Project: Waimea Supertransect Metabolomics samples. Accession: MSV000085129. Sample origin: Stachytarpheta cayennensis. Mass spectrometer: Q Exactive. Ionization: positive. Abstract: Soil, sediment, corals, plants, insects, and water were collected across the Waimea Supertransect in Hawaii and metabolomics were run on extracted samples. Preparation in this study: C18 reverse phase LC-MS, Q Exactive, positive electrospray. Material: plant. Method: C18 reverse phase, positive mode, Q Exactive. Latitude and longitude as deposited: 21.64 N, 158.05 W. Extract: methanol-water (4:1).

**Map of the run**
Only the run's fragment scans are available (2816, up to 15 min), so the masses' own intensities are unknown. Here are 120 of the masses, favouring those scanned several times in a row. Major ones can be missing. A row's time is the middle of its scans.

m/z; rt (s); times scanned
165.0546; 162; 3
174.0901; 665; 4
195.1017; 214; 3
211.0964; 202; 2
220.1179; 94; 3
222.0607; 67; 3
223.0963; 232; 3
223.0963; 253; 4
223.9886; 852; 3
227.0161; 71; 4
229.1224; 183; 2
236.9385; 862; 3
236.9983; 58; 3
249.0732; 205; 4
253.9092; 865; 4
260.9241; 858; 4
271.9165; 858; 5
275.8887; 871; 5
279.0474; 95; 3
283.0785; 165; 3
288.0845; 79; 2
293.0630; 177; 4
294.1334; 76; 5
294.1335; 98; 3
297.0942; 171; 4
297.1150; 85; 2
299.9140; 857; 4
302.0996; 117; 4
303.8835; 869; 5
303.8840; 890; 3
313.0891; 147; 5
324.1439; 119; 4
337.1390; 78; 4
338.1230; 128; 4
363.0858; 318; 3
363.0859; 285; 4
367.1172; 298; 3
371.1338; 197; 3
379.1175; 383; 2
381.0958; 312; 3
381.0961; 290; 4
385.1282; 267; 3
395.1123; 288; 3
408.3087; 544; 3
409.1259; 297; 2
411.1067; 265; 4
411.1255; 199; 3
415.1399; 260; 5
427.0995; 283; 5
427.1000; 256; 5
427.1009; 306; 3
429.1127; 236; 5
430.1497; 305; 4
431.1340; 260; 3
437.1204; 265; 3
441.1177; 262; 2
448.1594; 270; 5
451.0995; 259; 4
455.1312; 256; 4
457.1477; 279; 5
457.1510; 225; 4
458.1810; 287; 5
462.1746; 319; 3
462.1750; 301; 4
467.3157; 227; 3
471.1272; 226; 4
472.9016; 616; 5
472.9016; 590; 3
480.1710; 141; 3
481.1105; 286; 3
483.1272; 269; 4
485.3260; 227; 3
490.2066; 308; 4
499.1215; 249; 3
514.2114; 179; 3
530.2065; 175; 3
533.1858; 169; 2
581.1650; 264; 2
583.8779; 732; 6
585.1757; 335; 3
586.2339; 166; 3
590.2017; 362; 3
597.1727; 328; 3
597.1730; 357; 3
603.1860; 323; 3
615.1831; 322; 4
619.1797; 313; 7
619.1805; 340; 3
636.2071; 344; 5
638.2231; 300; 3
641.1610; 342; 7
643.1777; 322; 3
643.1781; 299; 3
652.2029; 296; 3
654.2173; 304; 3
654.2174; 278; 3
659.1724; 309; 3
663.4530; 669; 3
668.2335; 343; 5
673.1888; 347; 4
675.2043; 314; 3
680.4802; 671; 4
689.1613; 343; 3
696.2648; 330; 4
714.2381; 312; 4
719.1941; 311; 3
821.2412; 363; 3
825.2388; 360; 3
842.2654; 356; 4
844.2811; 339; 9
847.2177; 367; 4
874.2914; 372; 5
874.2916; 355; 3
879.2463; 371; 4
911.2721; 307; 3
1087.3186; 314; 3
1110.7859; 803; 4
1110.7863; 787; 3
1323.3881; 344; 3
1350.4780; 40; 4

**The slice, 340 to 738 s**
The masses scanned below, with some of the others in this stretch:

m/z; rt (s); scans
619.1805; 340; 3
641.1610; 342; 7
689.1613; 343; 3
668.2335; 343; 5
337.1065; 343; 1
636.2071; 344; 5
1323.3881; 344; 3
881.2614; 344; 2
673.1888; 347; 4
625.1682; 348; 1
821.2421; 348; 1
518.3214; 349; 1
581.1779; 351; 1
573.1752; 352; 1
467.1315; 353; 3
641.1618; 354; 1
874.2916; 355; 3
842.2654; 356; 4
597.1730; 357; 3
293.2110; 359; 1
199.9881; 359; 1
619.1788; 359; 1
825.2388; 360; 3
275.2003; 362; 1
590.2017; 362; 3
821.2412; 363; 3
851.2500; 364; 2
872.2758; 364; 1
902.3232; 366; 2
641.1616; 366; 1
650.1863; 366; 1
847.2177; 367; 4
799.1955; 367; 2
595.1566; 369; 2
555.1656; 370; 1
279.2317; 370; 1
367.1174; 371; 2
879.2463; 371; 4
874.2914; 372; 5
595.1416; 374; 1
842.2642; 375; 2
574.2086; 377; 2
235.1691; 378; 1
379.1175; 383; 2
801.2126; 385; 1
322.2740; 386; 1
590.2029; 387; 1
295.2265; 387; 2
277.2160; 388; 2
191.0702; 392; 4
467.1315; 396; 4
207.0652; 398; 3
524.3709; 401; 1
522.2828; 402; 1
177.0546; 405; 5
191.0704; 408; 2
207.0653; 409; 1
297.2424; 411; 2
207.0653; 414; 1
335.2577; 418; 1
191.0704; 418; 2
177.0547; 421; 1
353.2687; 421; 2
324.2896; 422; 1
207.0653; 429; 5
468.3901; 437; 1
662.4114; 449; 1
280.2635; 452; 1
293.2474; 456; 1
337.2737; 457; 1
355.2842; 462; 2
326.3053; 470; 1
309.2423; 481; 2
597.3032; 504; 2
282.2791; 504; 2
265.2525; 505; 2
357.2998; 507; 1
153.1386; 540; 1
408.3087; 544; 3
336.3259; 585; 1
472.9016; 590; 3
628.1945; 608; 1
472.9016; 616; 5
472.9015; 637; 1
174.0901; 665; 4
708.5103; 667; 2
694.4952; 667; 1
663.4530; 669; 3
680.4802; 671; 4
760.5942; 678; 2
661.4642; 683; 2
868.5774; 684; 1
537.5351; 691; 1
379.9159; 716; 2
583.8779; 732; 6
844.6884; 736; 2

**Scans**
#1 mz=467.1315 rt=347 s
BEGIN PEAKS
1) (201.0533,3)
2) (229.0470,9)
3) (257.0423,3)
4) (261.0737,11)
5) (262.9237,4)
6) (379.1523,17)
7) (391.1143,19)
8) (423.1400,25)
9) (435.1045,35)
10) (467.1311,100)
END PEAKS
C23H24NaO9+; most likely C23H24O9 as [M+Na]+. No structure assigned.

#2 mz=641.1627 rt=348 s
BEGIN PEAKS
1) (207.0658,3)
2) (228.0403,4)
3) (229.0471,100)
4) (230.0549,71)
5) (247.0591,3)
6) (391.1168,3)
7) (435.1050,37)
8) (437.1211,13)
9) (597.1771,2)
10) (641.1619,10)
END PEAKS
Best ion formula, uncertain: C33H30NaO12+. This ion alone may not settle the call.
Fragment ions: 641.1619 precursor | 437.1211 C22H22NaO8+ | 435.1050 C22H20NaO8+ | 230.0549 C11H11NaO4+• | 229.0471 C11H10NaO4+

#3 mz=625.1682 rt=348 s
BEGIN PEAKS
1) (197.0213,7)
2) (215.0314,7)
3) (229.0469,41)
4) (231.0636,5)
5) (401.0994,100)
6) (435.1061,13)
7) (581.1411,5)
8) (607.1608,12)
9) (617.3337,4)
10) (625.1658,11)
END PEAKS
Best ion formula, uncertain: C33H30NaO11+. This ion alone may not settle the call.
Fragment ions: 625.1658 precursor | 607.1608 C33H28NaO10+ loss of H2O | 435.1061 C22H20NaO8+ | 401.0994 C22H18NaO6+ | 231.0636 C11H12NaO4+ | 229.0469 C11H10NaO4+ | 215.0314 C10H8NaO4+ | 197.0213 C10H6NaO3+

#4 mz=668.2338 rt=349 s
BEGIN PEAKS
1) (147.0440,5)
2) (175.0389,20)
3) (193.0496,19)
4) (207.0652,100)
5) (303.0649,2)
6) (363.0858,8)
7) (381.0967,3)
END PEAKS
Best ion formula, uncertain: C34H38NO13+.
Fragment ions: 207.0652 C11H11O4+ | 193.0496 C10H9O4+ | 175.0389 C10H7O3+ | 147.0440 C9H7O2+

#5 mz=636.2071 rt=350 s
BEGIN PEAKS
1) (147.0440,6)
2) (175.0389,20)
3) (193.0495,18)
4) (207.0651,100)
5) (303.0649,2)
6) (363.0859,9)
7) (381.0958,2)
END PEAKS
C33H34NO12+; most likely C33H30O12 as [M+NH4]+. No structure assigned.
Fragment ions: 207.0651 C11H11O4+ | 193.0495 C10H9O4+ | 175.0389 C10H7O3+ | 147.0440 C9H7O2+

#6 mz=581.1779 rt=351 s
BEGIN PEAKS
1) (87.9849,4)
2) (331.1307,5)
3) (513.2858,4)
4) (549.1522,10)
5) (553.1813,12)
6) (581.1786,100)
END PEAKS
Best ion formula, uncertain: C32H30NaO9+. This ion alone may not settle the call.

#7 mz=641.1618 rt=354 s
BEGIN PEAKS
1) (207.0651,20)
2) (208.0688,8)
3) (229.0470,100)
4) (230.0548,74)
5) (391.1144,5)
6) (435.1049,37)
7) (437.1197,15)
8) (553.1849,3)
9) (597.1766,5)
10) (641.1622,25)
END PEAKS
C33H30NaO12+; most likely C33H30O12 as [M+Na]+. No structure assigned. This scan alone may not settle the call.
Fragment ions: 641.1622 precursor | 597.1766 C32H30NaO10+ loss of CO2 | 437.1197 C31H17O3+ | 435.1049 C22H20NaO8+ | 230.0548 C11H11NaO4+• | 229.0470 C11H10NaO4+ | 207.0651 C11H11O4+

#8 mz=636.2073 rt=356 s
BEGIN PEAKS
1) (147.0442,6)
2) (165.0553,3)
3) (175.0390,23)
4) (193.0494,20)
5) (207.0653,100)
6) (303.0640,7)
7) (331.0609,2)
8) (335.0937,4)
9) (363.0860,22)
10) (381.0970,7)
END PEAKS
C33H34NO12+; most likely C33H30O12 as [M+NH4]+. No structure assigned.
Fragment ions: 381.0970 C21H17O7+ | 207.0653 C11H11O4+ | 193.0494 C10H9O4+ | 175.0390 C10H7O3+ | 147.0442 C9H7O2+

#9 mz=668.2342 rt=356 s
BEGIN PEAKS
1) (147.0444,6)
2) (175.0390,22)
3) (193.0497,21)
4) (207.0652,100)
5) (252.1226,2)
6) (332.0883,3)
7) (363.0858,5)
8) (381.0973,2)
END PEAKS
Best ion formula, uncertain: C34H38NO13+.
Fragment ions: 207.0652 C11H11O4+ | 193.0497 C10H9O4+ | 175.0390 C10H7O3+ | 147.0444 C9H7O2+

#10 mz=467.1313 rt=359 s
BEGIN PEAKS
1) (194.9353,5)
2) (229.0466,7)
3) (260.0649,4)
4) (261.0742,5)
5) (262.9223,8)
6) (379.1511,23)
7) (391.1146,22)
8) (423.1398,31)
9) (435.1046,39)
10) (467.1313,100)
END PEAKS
Ion formula C23H24NaO9+; adduct and structure open. Possibly formed in the source.

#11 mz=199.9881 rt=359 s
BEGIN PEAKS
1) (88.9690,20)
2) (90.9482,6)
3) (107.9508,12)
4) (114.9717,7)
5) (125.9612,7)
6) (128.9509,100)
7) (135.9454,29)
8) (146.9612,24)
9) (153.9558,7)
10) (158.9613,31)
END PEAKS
Likely inorganic or metal-containing ion.

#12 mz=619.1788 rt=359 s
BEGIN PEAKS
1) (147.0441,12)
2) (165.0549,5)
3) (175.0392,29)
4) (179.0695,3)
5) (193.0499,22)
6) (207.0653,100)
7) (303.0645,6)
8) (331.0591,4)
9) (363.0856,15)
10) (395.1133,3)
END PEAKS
Best ion formula, uncertain: C33H31O12+.
Fragment ions: 207.0653 C11H11O4+ | 193.0499 C10H9O4+ | 175.0392 C10H7O3+ | 165.0549 C9H9O3+ | 147.0441 C9H7O2+

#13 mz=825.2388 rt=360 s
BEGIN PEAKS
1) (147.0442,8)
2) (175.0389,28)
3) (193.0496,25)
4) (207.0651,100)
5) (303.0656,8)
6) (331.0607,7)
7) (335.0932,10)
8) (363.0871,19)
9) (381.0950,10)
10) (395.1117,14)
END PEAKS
Best ion formula, uncertain: C44H41O16+.
Fragment ions: 363.0871 C21H15O6+ | 335.0932 C20H15O5+ | 331.0607 C20H11O5+ | 303.0656 C19H11O4+ | 207.0651 C11H11O4+ | 193.0496 C10H9O4+ | 175.0389 C10H7O3+ | 147.0442 C9H7O2+

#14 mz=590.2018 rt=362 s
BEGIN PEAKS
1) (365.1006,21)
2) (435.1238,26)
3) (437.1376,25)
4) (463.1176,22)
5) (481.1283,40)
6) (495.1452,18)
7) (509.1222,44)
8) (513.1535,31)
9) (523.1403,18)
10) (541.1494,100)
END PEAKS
C32H32NO10+; most likely C32H28O10 as [M+NH4]+. No structure assigned. This scan alone may not settle the call.
Fragment ions: 541.1494 C31H25O9+ | 523.1403 C31H23O8+ | 495.1452 C30H23O7+ | 481.1283 C29H21O7+ | 463.1176 C29H19O6+

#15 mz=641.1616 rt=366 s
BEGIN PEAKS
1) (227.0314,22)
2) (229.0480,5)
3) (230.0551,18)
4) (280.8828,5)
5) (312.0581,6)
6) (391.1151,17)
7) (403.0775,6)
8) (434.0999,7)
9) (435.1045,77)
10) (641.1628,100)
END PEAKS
C33H30NaO12+; most likely C33H30O12 as [M+Na]+. No structure assigned.

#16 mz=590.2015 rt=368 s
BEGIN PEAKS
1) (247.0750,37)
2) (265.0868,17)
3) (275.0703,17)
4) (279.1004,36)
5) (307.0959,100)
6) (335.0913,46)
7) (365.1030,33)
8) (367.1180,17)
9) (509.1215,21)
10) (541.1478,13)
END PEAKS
Best ion formula, uncertain: C32H32NO10+.

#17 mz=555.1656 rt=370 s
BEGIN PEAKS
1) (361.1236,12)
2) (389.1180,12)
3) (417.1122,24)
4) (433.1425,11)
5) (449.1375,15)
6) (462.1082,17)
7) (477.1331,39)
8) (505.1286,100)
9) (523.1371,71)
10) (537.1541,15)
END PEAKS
C32H27O9+; most likely C32H26O9 as [M+H]+. No structure assigned.
Fragment ions: 537.1541 C32H25O8+ loss of H2O | 505.1286 C31H21O7+ | 477.1331 C30H21O6+ loss of C2H6O3 | 417.1122 C28H17O4+ | 389.1180 C27H17O3+ | 361.1236 C26H17O2+

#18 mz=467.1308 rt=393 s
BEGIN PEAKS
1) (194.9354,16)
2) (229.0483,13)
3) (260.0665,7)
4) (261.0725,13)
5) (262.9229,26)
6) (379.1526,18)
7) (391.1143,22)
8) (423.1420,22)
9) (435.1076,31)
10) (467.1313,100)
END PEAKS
C23H24NaO9+; most likely C23H24O9 as [M+Na]+. No structure assigned.

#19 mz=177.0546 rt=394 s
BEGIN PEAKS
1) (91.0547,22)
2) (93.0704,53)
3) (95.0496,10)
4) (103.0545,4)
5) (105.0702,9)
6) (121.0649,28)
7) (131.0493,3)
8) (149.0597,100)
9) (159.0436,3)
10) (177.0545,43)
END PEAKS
Ion formula C10H9O3+; adduct and structure open. Class: Benzofurans.
Fragment ions: 177.0545 precursor | 149.0597 C9H9O2+ loss of CO | 121.0649 C8H9O+ loss of C2O2 | 105.0702 C8H9+ loss of C2O3 | 95.0496 C6H7O+ loss of C4H2O2 | 93.0704 C7H9+ loss of C3O3 | 91.0547 C7H7+ loss of C3H2O3

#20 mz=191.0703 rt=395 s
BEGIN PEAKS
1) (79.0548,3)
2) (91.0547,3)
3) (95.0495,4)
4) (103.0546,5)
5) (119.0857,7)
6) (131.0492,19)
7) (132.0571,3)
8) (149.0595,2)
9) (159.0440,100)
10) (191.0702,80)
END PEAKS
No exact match. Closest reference: Sinapyl alcohol, COc1cc(C=CCO)cc(OC)c1O ([M+H-H2O]+ 193.0859), shifted by -2.0157 (-H2). Ion formula C11H11O3+. The link is tentative.
Fragment ions: 191.0702 precursor | 159.0440 C10H7O2+ loss of CH4O | 149.0595 C9H9O2+ loss of C2H2O | 131.0492 C9H7O+ loss of C2H4O2 | 119.0857 C9H11+ loss of C2O3 | 103.0546 C8H7+ loss of C3H4O3 | 95.0495 C6H7O+ loss of C5H4O2 | 91.0547 C7H7+ | 79.0548 C6H7+

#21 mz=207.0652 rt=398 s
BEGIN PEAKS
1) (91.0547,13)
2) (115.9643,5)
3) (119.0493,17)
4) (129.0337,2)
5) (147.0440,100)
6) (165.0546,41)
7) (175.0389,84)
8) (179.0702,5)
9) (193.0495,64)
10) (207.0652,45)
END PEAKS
Ion formula C11H11O4+; adduct and structure open.
Fragment ions: 207.0652 precursor | 193.0495 C10H9O4+ loss of CH2 | 179.0702 C10H11O3+ loss of CO | 175.0389 C10H7O3+ loss of CH4O | 165.0546 C9H9O3+ loss of C2H2O | 147.0440 C9H7O2+ loss of C2H4O2 | 119.0493 C8H7O+ loss of C3H4O3 | 91.0547 C7H7+

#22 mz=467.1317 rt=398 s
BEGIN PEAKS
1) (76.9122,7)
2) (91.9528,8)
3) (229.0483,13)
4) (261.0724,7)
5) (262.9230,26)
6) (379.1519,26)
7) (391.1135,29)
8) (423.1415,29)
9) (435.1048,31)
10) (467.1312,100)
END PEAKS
C23H24NaO9+; most likely C23H24O9 as [M+Na]+. No structure assigned.
Fragment ions: 467.1312 precursor | 435.1048 C22H20NaO8+ loss of CH4O | 423.1415 C22H24NaO7+ loss of CO2 | 379.1519 C21H24NaO5+ loss of C2O4 | 229.0483 C11H10NaO4+

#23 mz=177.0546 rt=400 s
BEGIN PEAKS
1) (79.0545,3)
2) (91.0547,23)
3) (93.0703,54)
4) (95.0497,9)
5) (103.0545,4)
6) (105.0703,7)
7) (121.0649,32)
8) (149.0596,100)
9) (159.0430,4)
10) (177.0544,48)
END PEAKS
Ion formula C10H9O3+; adduct and structure open.
Fragment ions: 177.0544 precursor | 149.0596 C9H9O2+ loss of CO | 121.0649 C8H9O+ loss of C2O2 | 105.0703 C8H9+ loss of C2O3 | 95.0497 C6H7O+ loss of C4H2O2 | 93.0703 C7H9+ loss of C3O3 | 91.0547 C7H7+ loss of C3H2O3

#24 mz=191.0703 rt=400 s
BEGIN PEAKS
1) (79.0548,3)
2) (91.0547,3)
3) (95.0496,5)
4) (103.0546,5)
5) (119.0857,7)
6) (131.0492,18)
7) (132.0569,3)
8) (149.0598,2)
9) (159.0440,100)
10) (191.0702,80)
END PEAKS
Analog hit: Sinapyl alcohol | COc1cc(C=CCO)cc(OC)c1O | [M+H-H2O]+ | delta -2.0157 | -H2. That gives C11H11O3+. The scaffold is a hypothesis.
Fragment ions: 191.0702 precursor | 159.0440 C10H7O2+ loss of CH4O | 149.0598 C9H9O2+ loss of C2H2O | 131.0492 C9H7O+ loss of C2H4O2 | 119.0857 C9H11+ loss of C2O3 | 103.0546 C8H7+ loss of C3H4O3 | 95.0496 C6H7O+ loss of C5H4O2 | 91.0547 C7H7+ | 79.0548 C6H7+

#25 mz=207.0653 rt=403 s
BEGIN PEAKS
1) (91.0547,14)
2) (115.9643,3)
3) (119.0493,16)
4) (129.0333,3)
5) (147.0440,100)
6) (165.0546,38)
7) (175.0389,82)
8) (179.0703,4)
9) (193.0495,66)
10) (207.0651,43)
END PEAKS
Ion formula C11H11O4+; adduct and structure open.
Fragment ions: 207.0651 precursor | 193.0495 C10H9O4+ loss of CH2 | 175.0389 C10H7O3+ loss of CH4O | 165.0546 C9H9O3+ loss of C2H2O | 147.0440 C9H7O2+ loss of C2H4O2 | 119.0493 C8H7O+ loss of C3H4O3 | 91.0547 C7H7+

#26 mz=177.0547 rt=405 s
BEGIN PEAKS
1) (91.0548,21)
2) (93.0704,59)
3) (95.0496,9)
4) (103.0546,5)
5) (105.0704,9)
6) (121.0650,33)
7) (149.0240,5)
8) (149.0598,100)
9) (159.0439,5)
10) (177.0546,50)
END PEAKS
Ion formula C10H9O3+; adduct and structure open. Class: Benzofurans.
Fragment ions: 177.0546 precursor | 159.0439 C10H7O2+ loss of H2O | 149.0598 C9H9O2+ loss of CO | 149.0240 C8H5O3+ loss of C2H4 | 121.0650 C8H9O+ loss of C2O2 | 105.0704 C8H9+ loss of C2O3 | 103.0546 C8H7+ loss of C2H2O3 | 95.0496 C6H7O+ loss of C4H2O2 | 93.0704 C7H9+ loss of C3O3 | 91.0548 C7H7+ loss of C3H2O3

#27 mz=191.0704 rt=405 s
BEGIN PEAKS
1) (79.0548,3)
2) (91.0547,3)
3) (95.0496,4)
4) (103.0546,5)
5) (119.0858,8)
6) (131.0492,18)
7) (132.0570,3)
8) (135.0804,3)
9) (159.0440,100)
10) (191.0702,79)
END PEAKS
Level 3: related to the [M+H-H2O]+ ion of Sinapyl alcohol, COc1cc(C=CCO)cc(OC)c1O, with -H2 (-2.0157 Da). That gives C11H11O3+. Treat the relationship as a lead only.
Fragment ions: 191.0702 precursor | 159.0440 C10H7O2+ loss of CH4O | 135.0804 C9H11O+ loss of C2O2 | 131.0492 C9H7O+ loss of C2H4O2 | 119.0858 C9H11+ loss of C2O3 | 103.0546 C8H7+ loss of C3H4O3 | 95.0496 C6H7O+ loss of C5H4O2 | 91.0547 C7H7+ | 79.0548 C6H7+

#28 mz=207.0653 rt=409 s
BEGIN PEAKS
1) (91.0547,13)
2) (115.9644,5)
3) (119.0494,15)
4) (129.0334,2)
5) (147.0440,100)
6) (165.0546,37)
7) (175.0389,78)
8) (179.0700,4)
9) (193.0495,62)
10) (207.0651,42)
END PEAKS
Ion formula C11H11O4+; adduct and structure open.
Fragment ions: 207.0651 precursor | 193.0495 C10H9O4+ loss of CH2 | 175.0389 C10H7O3+ loss of CH4O | 165.0546 C9H9O3+ loss of C2H2O | 147.0440 C9H7O2+ loss of C2H4O2 | 119.0494 C8H7O+ loss of C3H4O3 | 91.0547 C7H7+

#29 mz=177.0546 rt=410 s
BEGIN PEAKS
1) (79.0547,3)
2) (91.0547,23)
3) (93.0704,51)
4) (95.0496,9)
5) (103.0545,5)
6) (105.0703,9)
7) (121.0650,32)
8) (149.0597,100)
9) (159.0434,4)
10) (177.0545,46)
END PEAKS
Ion formula C10H9O3+; adduct and structure open. Class: Benzofurans.
Fragment ions: 177.0545 precursor | 149.0597 C9H9O2+ loss of CO | 121.0650 C8H9O+ loss of C2O2 | 105.0703 C8H9+ loss of C2O3 | 103.0545 C8H7+ loss of C2H2O3 | 95.0496 C6H7O+ loss of C4H2O2 | 93.0704 C7H9+ loss of C3O3 | 91.0547 C7H7+ loss of C3H2O3

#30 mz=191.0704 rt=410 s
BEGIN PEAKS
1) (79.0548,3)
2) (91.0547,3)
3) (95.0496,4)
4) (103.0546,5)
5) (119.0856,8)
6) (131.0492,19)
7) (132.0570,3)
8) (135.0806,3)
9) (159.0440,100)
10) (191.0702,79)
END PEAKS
Level 3: related to the [M+H-H2O]+ ion of Sinapyl alcohol, COc1cc(C=CCO)cc(OC)c1O, with -H2 (-2.0157 Da). Ion formula C11H11O3+. The scaffold is a hypothesis.
Fragment ions: 191.0702 precursor | 159.0440 C10H7O2+ loss of CH4O | 135.0806 C9H11O+ loss of C2O2 | 131.0492 C9H7O+ loss of C2H4O2 | 119.0856 C9H11+ loss of C2O3 | 103.0546 C8H7+ loss of C3H4O3 | 95.0496 C6H7O+ loss of C5H4O2 | 91.0547 C7H7+ | 79.0548 C6H7+

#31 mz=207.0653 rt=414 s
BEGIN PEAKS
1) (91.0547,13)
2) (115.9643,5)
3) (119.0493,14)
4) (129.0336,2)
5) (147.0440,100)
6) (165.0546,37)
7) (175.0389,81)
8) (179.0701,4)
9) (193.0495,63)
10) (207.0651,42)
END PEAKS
Ion formula C11H11O4+; adduct and structure open.
Fragment ions: 207.0651 precursor | 193.0495 C10H9O4+ loss of CH2 | 179.0701 C10H11O3+ loss of CO | 175.0389 C10H7O3+ loss of CH4O | 165.0546 C9H9O3+ loss of C2H2O | 147.0440 C9H7O2+ loss of C2H4O2 | 119.0493 C8H7O+ loss of C3H4O3 | 91.0547 C7H7+

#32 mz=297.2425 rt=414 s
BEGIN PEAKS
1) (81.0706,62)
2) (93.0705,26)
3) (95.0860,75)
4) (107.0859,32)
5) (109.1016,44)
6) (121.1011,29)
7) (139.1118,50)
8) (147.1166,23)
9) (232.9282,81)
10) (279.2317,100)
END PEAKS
Ion formula C18H33O3+; adduct and structure open.
Fragment ions: 279.2317 C18H31O2+ loss of H2O | 147.1166 C11H15+ | 139.1118 C9H15O+ | 121.1011 C9H13+ | 109.1016 C8H13+ | 107.0859 C8H11+ | 95.0860 C7H11+ | 93.0705 C7H9+ | 81.0706 C6H9+

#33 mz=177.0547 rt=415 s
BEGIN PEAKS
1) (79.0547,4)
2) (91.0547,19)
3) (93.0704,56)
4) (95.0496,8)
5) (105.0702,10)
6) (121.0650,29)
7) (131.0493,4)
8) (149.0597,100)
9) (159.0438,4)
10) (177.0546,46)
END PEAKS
Ion formula C10H9O3+; adduct and structure open. Class: Benzofurans.
Fragment ions: 177.0546 precursor | 149.0597 C9H9O2+ loss of CO | 121.0650 C8H9O+ loss of C2O2 | 105.0702 C8H9+ loss of C2O3 | 95.0496 C6H7O+ loss of C4H2O2 | 93.0704 C7H9+ loss of C3O3 | 91.0547 C7H7+ loss of C3H2O3

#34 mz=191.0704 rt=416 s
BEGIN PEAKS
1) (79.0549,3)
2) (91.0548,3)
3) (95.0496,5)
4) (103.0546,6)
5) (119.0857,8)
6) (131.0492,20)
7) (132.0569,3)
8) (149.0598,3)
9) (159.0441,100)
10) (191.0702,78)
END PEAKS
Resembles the [M+H-H2O]+ spectrum of Sinapyl alcohol (COc1cc(C=CCO)cc(OC)c1O, m/z 193.0859); the precursor differs by -H2. Ion formula C11H11O3+. Treat the relationship as a lead only.
Fragment ions: 191.0702 precursor | 159.0441 C10H7O2+ loss of CH4O | 149.0598 C9H9O2+ loss of C2H2O | 131.0492 C9H7O+ loss of C2H4O2 | 119.0857 C9H11+ loss of C2O3 | 103.0546 C8H7+ loss of C3H4O3 | 95.0496 C6H7O+ loss of C5H4O2 | 91.0548 C7H7+ | 79.0549 C6H7+

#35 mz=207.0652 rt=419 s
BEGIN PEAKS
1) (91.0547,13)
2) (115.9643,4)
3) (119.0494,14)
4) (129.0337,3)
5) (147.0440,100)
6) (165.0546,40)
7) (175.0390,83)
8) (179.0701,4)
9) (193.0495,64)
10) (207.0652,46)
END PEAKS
Ion formula C11H11O4+; adduct and structure open.
Fragment ions: 207.0652 precursor | 193.0495 C10H9O4+ loss of CH2 | 179.0701 C10H11O3+ loss of CO | 175.0390 C10H7O3+ loss of CH4O | 165.0546 C9H9O3+ loss of C2H2O | 147.0440 C9H7O2+ loss of C2H4O2 | 119.0494 C8H7O+ loss of C3H4O3 | 91.0547 C7H7+

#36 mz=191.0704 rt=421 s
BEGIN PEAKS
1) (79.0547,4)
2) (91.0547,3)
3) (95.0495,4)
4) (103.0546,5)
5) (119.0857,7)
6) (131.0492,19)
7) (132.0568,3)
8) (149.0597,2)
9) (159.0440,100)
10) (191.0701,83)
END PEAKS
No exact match. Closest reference: Sinapyl alcohol, COc1cc(C=CCO)cc(OC)c1O ([M+H-H2O]+ 193.0859), shifted by -2.0157 (-H2). Ion formula C11H11O3+. The link is tentative.
Fragment ions: 191.0701 precursor | 159.0440 C10H7O2+ loss of CH4O | 149.0597 C9H9O2+ loss of C2H2O | 131.0492 C9H7O+ loss of C2H4O2 | 119.0857 C9H11+ loss of C2O3 | 103.0546 C8H7+ loss of C3H4O3 | 95.0495 C6H7O+ loss of C5H4O2 | 91.0547 C7H7+ | 79.0547 C6H7+

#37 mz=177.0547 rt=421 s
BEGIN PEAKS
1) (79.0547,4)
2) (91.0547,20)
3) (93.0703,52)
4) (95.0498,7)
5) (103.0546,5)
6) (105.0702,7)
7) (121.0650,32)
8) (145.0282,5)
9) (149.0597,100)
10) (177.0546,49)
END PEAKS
Ion formula C10H9O3+; adduct and structure open. Class: Benzofurans.
Fragment ions: 177.0546 precursor | 149.0597 C9H9O2+ loss of CO | 145.0282 C9H5O2+ loss of CH4O | 121.0650 C8H9O+ loss of C2O2 | 105.0702 C8H9+ loss of C2O3 | 103.0546 C8H7+ loss of C2H2O3 | 95.0498 C6H7O+ loss of C4H2O2 | 93.0703 C7H9+ loss of C3O3 | 91.0547 C7H7+ loss of C3H2O3

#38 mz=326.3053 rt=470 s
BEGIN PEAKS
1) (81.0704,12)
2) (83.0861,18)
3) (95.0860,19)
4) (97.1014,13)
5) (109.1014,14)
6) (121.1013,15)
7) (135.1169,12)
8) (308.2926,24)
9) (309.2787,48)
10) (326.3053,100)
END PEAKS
Ion formula C20H40NO2+; adduct and structure open. Class: Organonitrogen compounds.
Fragment ions: 326.3053 precursor | 309.2787 C20H37O2+ loss of NH3 | 135.1169 C10H15+ | 121.1013 C9H13+ | 109.1014 C8H13+ | 97.1014 C7H13+ | 95.0860 C7H11+ | 83.0861 C6H11+ | 81.0704 C6H9+

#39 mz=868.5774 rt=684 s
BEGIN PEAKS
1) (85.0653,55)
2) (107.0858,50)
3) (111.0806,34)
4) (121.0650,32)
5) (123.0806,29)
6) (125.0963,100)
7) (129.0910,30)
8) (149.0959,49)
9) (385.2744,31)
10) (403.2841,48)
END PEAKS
C47H82NO13+; most likely C47H78O13 as [M+NH4]+. No structure assigned.
Fragment ions: 403.2841 C25H39O4+ | 385.2744 C25H37O3+ | 149.0959 C10H13O+ | 129.0910 C7H13O2+ | 125.0963 C8H13O+ | 123.0806 C8H11O+ | 121.0650 C8H9O+ | 111.0806 C7H11O+ | 107.0858 C8H11+ | 85.0653 C5H9O+
Candidates for C47H78O13 [M+NH4]+, with the chance of each: 0.19 Lenoremycin, COC1CCC(OC2CC(C(C)C=C(C)C(=O)C(C)CC(C)C(=O)O)OC3(CCC(C)(C4CCC(C)C5(OC(C6OC(O)(CO)C(C)CC6C)CC5C)O4)O3)C2C)OC1C | 0.10 COC1CC(OC2CC(C3(C)CCC4(CC(O)C(C)C(C(C)C=C(C)C(=O)C(C)CC(C)C(=O)O)O4)O3)OC3(OC(C4OC(C)(O)C(C)CC4C)CC3C)C2C)COC1C | 0.07 COC1CCC(OC2CC(C(C)C=C(C)C(=O)C(C)CC(C)C(=O)O)OC3(COC(C)(C4CCC(C)C5(OC(C6OC(O)(CO)C(C)CC6C)CC5C)O4)C3)C2C)OC1C | 0.06 COC1CCC(OC2CC(C3(C)CCC4(CC(O)C(C)C(C(C)C=C(C)C(=O)C(C)CC(C)C=O)O4)O3)OC3(OC(C4OC(O)(CO)C(C)CC4C)CC3C)C2C)OC1C | 0.06 COC1CCC(OC2CC3(CC(O)C(C)C(C(C)C=C(C)C(=O)C(C)CC(C)C=O)O3)OC2(C)C2CCC(C)C3(OC(C4OC(O)(CO)C(C)CC4C)CC3C)O2)OC1C | 0.52 not listed

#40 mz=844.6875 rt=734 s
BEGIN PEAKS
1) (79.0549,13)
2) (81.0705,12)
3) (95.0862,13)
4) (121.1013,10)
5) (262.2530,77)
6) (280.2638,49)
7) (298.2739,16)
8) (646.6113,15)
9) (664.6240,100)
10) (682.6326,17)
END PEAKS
C48H94NO10+; most likely C48H93NO10 as [M+H]+. No structure assigned. Class: Sphingolipids.
Fragment ions: 664.6240 C42H82NO4+ | 298.2739 C18H36NO2+ | 280.2638 C18H34NO+ | 262.2530 C18H32N+ | 121.1013 C9H13+ | 95.0862 C7H11+ | 81.0705 C6H9+ | 79.0549 C6H7+

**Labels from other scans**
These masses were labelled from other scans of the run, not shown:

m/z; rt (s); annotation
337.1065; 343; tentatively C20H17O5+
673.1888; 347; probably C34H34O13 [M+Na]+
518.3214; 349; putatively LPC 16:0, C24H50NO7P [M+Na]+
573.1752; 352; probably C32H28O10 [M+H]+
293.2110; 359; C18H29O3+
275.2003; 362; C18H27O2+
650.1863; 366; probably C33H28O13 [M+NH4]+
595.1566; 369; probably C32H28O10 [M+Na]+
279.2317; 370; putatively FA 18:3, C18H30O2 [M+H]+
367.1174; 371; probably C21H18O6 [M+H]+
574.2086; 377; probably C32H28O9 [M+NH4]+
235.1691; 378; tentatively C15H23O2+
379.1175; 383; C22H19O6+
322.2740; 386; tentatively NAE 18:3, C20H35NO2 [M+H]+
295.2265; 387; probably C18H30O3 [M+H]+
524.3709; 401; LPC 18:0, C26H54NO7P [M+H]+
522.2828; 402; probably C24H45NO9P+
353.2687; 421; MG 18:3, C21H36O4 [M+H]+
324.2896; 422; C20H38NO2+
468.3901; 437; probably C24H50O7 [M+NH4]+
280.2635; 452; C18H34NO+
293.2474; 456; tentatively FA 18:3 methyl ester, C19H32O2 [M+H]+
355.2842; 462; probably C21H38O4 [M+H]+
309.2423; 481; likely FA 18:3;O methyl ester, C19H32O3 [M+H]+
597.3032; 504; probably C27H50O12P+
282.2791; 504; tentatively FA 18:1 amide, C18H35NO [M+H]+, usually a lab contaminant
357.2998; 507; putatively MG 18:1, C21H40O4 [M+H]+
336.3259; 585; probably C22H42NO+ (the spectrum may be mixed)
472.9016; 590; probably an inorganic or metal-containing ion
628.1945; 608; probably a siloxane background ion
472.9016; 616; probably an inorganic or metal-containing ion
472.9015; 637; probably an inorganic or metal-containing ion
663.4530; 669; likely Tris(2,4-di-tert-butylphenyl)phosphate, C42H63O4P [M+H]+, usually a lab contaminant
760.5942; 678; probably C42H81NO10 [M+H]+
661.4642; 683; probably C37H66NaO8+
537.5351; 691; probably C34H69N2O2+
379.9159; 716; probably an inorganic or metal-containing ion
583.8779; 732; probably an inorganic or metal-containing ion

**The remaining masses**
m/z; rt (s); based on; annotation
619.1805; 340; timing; probably [M+H]+ of the molecule that gives 636.2071 (C33H30O12)
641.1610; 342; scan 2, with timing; probably [M+Na]+ of the molecule that gives 636.2071 (C33H30O12)
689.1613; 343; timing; probably [M+K]+ of the molecule that gives 673.1888 (C34H34O13)
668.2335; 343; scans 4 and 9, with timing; probably [M+NH4]+ of the molecule that gives 673.1888 (C34H34O13)
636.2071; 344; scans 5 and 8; probably C33H30O12 [M+NH4]+
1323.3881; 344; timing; probably [2M+Na]+ of the molecule that gives 673.1888 (C34H34O13)
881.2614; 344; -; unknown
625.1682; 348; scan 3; tentatively C33H30NaO11+
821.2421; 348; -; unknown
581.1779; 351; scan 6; tentatively C32H30NaO9+
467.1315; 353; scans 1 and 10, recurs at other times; probably C23H24O9 [M+Na]+ (perhaps background, or a peak's tail)
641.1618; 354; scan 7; probably C33H30O12 [M+Na]+
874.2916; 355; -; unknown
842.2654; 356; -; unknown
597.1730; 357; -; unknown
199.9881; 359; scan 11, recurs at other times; probably an inorganic or metal-containing ion (perhaps background, or a peak's tail)
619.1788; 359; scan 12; tentatively C33H31O12+
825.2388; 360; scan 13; tentatively C44H41O16+
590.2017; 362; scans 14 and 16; probably C32H28O10 [M+NH4]+
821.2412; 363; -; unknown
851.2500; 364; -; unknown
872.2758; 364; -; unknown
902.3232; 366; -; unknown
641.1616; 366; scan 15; probably C33H30O12 [M+Na]+
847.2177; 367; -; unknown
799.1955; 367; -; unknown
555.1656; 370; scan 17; probably C32H26O9 [M+H]+
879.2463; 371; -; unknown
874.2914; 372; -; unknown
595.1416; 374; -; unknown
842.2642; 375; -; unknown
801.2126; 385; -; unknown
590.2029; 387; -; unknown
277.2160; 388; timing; probably [M+H-H2O]+ of the molecule that gives 295.2265 (C18H30O3)
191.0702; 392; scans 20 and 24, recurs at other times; C11H11O3+ (perhaps background, or a peak's tail)
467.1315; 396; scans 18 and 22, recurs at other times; probably C23H24O9 [M+Na]+ (perhaps background, or a peak's tail)
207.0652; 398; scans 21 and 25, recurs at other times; C11H11O4+ (perhaps background, or a peak's tail)
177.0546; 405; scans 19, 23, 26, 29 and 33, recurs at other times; C10H9O3+ (perhaps background, or a peak's tail)
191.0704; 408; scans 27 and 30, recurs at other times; C11H11O3+ (perhaps background, or a peak's tail)
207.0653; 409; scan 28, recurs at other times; C11H11O4+ (perhaps background, or a peak's tail)
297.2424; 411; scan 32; C18H33O3+
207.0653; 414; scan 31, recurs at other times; C11H11O4+ (perhaps background, or a peak's tail)
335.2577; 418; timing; probably [M+H-H2O]+ of the molecule that gives 353.2687 (MG 18:3)
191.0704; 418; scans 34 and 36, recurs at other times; C11H11O3+ (perhaps background, or a peak's tail)
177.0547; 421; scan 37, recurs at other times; C10H9O3+ (perhaps background, or a peak's tail)
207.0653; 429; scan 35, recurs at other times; C11H11O4+ (perhaps background, or a peak's tail)
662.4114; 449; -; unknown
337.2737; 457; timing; probably [M+H-H2O]+ of the molecule that gives 355.2842 (C21H38O4)
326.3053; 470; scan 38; C20H40NO2+
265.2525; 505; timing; probably [M+H-NH3]+ of the molecule that gives 282.2791 (tentatively FA 18:1 amide), usually a lab contaminant
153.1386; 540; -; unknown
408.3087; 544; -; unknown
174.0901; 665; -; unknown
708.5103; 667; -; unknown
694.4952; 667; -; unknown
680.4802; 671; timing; probably [M+NH4]+ of the molecule that gives 663.4530 (likely Tris(2,4-di-tert-butylphenyl)phosphate), usually a lab contaminant
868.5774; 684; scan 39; probably C47H78O13 [M+NH4]+
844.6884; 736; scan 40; probably C48H93NO10 [M+H]+

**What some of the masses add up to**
- At 344 s, 3 masses probably come from one molecule, C33H30O12: 636.2071 [M+NH4]+, 619.1805 [M+H]+ and 641.1610 [M+Na]+.
- At 347 s, 4 masses probably come from one molecule, C34H34O13: 673.1888 [M+Na]+, 668.2335 [M+NH4]+, 689.1613 [M+K]+ and 1323.3881 [2M+Na]+.
- At 387 s, 2 masses probably come from one molecule, C18H30O3: 295.2265 [M+H]+ and 277.2160 [M+H-H2O]+.
- At 421 s, 2 masses probably come from one molecule, MG 18:3 (C21H36O4): 353.2687 [M+H]+ and 335.2577 [M+H-H2O]+.
- At 462 s, 2 masses probably come from one molecule, C21H38O4: 355.2842 [M+H]+ and 337.2737 [M+H-H2O]+.
- At 504 s, 2 masses probably come from one molecule, tentatively FA 18:1 amide (C18H35NO), usually a lab contaminant: 282.2791 [M+H]+ and 265.2525 [M+H-NH3]+.
- At 669 s, 2 masses probably come from one molecule, likely Tris(2,4-di-tert-butylphenyl)phosphate (C42H63O4P), usually a lab contaminant: 663.4530 [M+H]+ and 680.4802 [M+NH4]+.